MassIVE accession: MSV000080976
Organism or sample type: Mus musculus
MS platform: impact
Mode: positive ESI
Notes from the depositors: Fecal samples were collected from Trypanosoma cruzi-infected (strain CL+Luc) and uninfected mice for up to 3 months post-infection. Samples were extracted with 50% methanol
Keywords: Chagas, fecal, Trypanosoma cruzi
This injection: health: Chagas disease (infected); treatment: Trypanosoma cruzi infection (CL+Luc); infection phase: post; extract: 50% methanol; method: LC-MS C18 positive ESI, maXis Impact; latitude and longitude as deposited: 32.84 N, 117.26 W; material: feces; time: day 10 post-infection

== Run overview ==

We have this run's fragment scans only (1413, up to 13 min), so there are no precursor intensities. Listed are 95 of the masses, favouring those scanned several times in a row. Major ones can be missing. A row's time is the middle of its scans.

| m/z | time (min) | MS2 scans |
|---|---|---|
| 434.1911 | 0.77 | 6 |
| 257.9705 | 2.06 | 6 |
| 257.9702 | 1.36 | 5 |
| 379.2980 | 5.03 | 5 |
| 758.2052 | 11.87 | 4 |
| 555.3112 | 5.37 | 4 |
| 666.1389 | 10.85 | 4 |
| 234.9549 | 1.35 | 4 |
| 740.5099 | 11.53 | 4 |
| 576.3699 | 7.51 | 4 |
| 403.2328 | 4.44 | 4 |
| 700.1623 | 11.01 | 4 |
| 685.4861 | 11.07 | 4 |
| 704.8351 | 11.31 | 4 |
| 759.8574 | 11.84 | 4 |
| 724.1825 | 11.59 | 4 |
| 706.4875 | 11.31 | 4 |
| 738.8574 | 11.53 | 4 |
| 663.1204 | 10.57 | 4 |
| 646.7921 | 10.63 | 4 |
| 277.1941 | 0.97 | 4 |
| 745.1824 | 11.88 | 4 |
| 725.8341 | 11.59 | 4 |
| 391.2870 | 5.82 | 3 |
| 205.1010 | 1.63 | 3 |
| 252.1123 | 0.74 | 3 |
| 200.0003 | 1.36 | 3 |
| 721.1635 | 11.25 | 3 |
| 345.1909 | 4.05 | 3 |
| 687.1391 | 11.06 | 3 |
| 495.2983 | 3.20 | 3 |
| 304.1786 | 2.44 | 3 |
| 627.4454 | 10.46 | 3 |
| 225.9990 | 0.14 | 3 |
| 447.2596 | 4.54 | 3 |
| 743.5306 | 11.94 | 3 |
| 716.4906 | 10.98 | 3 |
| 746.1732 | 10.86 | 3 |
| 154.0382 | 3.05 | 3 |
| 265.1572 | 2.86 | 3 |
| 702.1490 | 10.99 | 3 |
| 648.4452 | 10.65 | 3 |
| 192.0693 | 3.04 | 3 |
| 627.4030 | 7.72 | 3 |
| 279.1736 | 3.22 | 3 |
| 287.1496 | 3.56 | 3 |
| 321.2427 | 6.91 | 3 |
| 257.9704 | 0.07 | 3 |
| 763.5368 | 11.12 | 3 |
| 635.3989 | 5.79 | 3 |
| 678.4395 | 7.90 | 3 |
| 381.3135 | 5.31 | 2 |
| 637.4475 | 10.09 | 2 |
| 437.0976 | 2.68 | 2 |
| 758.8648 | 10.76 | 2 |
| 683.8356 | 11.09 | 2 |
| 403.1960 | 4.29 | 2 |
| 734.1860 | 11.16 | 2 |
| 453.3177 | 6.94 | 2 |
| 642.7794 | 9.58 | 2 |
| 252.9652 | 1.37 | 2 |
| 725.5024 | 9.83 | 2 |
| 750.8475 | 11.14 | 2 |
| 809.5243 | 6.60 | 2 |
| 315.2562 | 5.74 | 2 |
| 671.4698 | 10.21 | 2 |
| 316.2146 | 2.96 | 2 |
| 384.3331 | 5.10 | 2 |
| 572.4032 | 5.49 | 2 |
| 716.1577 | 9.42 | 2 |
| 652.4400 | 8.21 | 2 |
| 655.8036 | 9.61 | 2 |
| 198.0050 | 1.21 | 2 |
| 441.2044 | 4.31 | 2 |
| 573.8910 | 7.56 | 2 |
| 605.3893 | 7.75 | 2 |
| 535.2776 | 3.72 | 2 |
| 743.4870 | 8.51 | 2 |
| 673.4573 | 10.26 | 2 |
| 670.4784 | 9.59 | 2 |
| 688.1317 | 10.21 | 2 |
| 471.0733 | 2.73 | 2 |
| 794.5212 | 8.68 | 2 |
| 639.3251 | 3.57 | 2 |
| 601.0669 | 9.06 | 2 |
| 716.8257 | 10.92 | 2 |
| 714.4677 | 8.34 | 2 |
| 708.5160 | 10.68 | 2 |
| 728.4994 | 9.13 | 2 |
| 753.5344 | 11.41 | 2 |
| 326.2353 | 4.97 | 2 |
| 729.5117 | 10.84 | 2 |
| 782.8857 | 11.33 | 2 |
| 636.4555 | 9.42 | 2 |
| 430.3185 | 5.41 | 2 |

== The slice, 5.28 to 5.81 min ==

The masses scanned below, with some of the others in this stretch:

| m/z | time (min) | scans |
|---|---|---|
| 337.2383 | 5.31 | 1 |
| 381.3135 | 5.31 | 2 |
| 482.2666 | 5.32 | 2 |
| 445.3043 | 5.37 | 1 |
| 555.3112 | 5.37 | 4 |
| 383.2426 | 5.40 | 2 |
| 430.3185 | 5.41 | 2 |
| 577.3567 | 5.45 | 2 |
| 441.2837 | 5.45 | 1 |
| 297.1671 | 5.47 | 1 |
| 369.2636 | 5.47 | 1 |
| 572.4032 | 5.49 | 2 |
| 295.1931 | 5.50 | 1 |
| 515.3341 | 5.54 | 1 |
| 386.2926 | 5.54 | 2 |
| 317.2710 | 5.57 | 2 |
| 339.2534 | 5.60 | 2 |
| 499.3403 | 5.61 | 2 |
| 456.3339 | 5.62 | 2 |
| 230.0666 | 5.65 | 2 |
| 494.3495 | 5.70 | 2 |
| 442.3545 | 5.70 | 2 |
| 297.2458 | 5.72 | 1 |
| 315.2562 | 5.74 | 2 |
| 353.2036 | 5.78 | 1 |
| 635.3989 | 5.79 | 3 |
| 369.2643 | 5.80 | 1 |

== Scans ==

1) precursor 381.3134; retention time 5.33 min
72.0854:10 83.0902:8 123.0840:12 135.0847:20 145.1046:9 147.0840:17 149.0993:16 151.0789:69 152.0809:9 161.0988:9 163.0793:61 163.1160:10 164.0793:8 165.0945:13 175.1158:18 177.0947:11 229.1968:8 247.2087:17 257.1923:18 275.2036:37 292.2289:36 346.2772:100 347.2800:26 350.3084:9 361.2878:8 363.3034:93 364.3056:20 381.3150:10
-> Tentative composition C22H41N2O3+. This scan alone may not settle the call.

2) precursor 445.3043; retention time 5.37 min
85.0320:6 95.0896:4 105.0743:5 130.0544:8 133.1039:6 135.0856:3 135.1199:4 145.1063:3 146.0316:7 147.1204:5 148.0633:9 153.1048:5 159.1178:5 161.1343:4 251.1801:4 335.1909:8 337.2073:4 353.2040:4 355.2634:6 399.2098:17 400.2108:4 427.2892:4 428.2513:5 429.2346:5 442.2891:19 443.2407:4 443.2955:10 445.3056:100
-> Tentative composition C24H42N2NaO4+. Another ion of the same compound would help confirm this.

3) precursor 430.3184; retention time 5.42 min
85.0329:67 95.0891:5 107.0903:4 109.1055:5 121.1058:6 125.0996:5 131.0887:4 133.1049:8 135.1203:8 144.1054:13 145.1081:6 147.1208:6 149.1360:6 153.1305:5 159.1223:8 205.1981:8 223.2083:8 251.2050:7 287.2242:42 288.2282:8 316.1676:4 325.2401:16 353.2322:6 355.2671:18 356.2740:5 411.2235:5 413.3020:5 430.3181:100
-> Tentative composition C23H44NO6+.

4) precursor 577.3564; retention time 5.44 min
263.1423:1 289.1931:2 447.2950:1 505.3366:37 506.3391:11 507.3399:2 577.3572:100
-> C27H54NaO11+; most likely C27H54O11 as [M+Na]+. No structure assigned. Another ion of the same compound would help confirm this. Confidence 0.77.

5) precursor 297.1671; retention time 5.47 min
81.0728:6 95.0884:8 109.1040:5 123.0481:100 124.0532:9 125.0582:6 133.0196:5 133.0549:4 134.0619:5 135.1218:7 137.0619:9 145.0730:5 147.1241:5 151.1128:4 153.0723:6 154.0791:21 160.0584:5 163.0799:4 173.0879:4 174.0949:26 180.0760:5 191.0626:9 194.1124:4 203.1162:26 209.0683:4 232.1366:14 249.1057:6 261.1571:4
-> Tentative composition C14H26NaO5+. The call may need more than this one scan. Much of the strong signal is not assigned to this ion.

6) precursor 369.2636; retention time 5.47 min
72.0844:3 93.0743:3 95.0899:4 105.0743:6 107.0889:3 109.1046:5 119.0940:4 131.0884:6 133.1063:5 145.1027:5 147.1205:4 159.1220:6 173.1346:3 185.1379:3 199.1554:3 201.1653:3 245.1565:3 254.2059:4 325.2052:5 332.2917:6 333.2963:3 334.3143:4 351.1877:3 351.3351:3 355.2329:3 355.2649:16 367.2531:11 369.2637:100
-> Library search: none. No formula scored well.

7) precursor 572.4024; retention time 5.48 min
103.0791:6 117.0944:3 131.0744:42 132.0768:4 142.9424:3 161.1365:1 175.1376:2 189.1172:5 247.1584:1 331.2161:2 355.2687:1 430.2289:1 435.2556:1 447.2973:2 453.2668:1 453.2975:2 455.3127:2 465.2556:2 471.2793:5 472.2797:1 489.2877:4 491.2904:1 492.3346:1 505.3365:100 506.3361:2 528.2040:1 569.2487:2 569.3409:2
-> Appears at about the same time as scan 4, and together they fit one molecule, C27H54O11, as [M+Na]+ there and [M+NH4]+ here. The ion is then C27H58NO11+.
Fragment ions:
  471.2793 C21H43O11+
  505.3365 C26H49O9+

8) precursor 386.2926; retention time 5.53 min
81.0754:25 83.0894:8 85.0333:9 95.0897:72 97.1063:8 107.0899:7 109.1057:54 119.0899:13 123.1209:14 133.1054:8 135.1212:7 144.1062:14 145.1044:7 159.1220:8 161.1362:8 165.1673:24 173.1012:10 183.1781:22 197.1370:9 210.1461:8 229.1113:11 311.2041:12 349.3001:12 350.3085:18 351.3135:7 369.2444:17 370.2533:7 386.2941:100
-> Tentative composition C21H40NO5+. This scan alone may not settle the call. Much of the strong signal is not assigned to this ion.

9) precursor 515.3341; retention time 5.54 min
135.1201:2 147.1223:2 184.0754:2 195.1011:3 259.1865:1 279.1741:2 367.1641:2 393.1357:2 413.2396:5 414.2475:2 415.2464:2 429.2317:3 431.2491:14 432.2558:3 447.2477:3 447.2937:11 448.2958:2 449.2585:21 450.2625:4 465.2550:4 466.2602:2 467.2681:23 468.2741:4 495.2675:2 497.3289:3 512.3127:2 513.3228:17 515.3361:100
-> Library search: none. No formula scored well.

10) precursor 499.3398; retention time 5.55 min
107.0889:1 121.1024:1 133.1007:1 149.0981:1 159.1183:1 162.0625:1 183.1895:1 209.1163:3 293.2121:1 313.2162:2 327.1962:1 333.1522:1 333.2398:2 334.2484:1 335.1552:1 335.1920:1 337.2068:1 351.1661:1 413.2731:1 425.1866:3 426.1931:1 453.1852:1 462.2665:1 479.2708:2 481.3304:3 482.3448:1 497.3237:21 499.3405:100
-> Tentative composition C29H48NaO5+. This scan alone may not settle the call.

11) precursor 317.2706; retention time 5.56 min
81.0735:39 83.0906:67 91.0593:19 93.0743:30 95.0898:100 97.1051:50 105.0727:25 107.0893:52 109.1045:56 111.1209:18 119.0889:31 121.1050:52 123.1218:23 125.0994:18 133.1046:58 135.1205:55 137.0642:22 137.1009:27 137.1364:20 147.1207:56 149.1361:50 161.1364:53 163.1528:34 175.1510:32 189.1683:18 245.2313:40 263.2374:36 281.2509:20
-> C18H37O4+; most likely C18H36O4 as [M+H]+. No structure assigned. Much of the strong signal is not assigned to this ion.

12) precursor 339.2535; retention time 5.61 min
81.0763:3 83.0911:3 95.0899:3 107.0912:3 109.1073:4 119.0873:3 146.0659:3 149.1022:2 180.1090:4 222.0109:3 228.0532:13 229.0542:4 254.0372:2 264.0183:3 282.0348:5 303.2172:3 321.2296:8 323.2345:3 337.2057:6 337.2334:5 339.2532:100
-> Elutes with scan 11, and together they fit one molecule, C18H36O4, as [M+H]+ there and [M+Na]+ here. The ion is then C18H36NaO4+.

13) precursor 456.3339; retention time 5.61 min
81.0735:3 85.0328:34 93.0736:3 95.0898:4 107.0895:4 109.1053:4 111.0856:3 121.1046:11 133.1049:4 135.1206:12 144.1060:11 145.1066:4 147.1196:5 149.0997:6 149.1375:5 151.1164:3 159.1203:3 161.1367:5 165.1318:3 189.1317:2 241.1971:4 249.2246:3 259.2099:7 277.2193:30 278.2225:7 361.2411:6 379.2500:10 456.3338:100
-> Tentative composition C25H46NO6+.

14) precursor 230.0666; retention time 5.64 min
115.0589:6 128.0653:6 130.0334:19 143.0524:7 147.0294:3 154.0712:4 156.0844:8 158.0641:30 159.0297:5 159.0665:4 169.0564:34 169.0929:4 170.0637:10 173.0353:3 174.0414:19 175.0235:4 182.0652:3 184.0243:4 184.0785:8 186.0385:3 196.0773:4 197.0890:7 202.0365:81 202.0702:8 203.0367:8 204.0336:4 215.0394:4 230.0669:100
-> Tentative composition C13H12NOS+. This scan alone may not settle the call.

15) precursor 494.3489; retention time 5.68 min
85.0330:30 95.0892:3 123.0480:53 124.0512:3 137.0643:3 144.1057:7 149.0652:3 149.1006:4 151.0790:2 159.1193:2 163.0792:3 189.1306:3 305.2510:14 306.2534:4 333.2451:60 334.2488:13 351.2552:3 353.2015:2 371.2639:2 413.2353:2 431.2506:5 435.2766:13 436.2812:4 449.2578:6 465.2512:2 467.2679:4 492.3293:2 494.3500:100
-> Tentative composition C28H48NO6+. This scan alone may not settle the call.

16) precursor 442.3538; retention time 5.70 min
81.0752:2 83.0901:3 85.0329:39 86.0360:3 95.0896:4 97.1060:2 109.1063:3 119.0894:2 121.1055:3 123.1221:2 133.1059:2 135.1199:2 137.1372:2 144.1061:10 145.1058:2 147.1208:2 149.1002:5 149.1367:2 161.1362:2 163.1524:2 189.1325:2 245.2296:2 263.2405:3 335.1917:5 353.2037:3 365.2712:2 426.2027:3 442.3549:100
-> Tentative composition C25H48NO5+.

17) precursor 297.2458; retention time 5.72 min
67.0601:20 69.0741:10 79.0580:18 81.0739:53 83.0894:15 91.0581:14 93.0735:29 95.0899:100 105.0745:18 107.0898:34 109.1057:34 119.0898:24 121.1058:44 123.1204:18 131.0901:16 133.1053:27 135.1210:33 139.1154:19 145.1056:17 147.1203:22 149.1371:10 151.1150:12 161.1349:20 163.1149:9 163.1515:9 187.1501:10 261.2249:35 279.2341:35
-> Tentative composition C18H33O3+. Much of the strong signal is not assigned to this ion.

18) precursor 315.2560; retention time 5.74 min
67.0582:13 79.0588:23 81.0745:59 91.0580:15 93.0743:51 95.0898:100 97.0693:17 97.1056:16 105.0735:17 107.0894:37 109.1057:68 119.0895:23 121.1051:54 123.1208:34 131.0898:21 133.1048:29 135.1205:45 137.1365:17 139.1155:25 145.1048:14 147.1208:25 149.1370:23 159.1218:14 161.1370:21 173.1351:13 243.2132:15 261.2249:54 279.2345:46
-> C18H35O4+; most likely C18H34O4 as [M+H]+. No structure assigned. Much of the strong signal is not assigned to this ion.

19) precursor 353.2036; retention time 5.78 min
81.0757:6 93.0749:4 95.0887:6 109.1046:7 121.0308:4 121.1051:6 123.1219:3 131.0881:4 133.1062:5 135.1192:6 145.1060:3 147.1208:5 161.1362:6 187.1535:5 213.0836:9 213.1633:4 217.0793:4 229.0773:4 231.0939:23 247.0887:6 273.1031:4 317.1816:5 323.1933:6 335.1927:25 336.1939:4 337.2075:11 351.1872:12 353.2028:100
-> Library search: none. Candidate ion formulas, none certain: C22H26FN2O+, score 0.97. If right, neutral C22H25FN2O, [M+H]+. If C22H26FN2O+: fragment formulas: 335.1927 C22H24FN2+, 323.1933 C21H24FN2+, 231.0939 C13H12FN2O+, 229.0773 C13H10FN2O+, 217.0793 C12H10FN2O+, 213.1633 C16H21+, 213.0836 C13H10FN2+, 135.1192 C7H16FO+, 131.0881 C7H12FO+. Precursor loses H2O to 335.1927, CH2O to 323.1933.

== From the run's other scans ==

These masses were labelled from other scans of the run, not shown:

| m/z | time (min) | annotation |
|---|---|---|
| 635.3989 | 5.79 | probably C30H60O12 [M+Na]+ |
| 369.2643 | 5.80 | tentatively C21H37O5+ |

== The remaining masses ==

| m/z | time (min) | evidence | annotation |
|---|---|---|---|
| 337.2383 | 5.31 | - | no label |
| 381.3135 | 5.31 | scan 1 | tentatively C22H41N2O3+ |
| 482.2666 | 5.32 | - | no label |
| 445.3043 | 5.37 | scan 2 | tentatively C24H42N2NaO4+ |
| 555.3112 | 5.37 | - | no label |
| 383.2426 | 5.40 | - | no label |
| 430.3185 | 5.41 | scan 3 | tentatively C23H44NO6+ |
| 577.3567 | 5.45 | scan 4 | probably C27H54O11 [M+Na]+ |
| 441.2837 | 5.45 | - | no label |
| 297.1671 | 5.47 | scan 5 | tentatively C14H26NaO5+ (the spectrum may be mixed) |
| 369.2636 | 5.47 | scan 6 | no label |
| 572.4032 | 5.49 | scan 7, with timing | probably [M+NH4]+ of the molecule that gives 577.3567 (C27H54O11) |
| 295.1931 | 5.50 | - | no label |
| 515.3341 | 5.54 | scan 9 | no label |
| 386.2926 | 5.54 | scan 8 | tentatively C21H40NO5+ (the spectrum may be mixed) |
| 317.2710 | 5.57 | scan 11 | probably C18H36O4 [M+H]+ (the spectrum may be mixed) |
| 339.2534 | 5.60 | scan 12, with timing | probably [M+Na]+ of the molecule that gives 317.2710 (C18H36O4) |
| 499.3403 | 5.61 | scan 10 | tentatively C29H48NaO5+ |
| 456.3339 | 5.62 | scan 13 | tentatively C25H46NO6+ |
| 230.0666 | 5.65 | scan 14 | tentatively C13H12NOS+ |
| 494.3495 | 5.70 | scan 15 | tentatively C28H48NO6+ |
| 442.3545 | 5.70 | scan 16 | tentatively C25H48NO5+ |
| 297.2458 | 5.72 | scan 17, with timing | probably [M+H-H2O]+ of the molecule that gives 315.2562 (C18H34O4) |
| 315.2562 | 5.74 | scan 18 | probably C18H34O4 [M+H]+ (the spectrum may be mixed) |
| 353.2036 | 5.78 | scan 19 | no label |

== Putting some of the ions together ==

- At 5.45 min, 2 masses probably come from one molecule, C27H54O11: 577.3567 [M+Na]+ and 572.4032 [M+NH4]+.
- At 5.57 min, 2 masses probably come from one molecule, C18H36O4: 317.2710 [M+H]+ and 339.2534 [M+Na]+.
- At 5.74 min, 2 masses probably come from one molecule, C18H34O4: 315.2562 [M+H]+ and 297.2458 [M+H-H2O]+.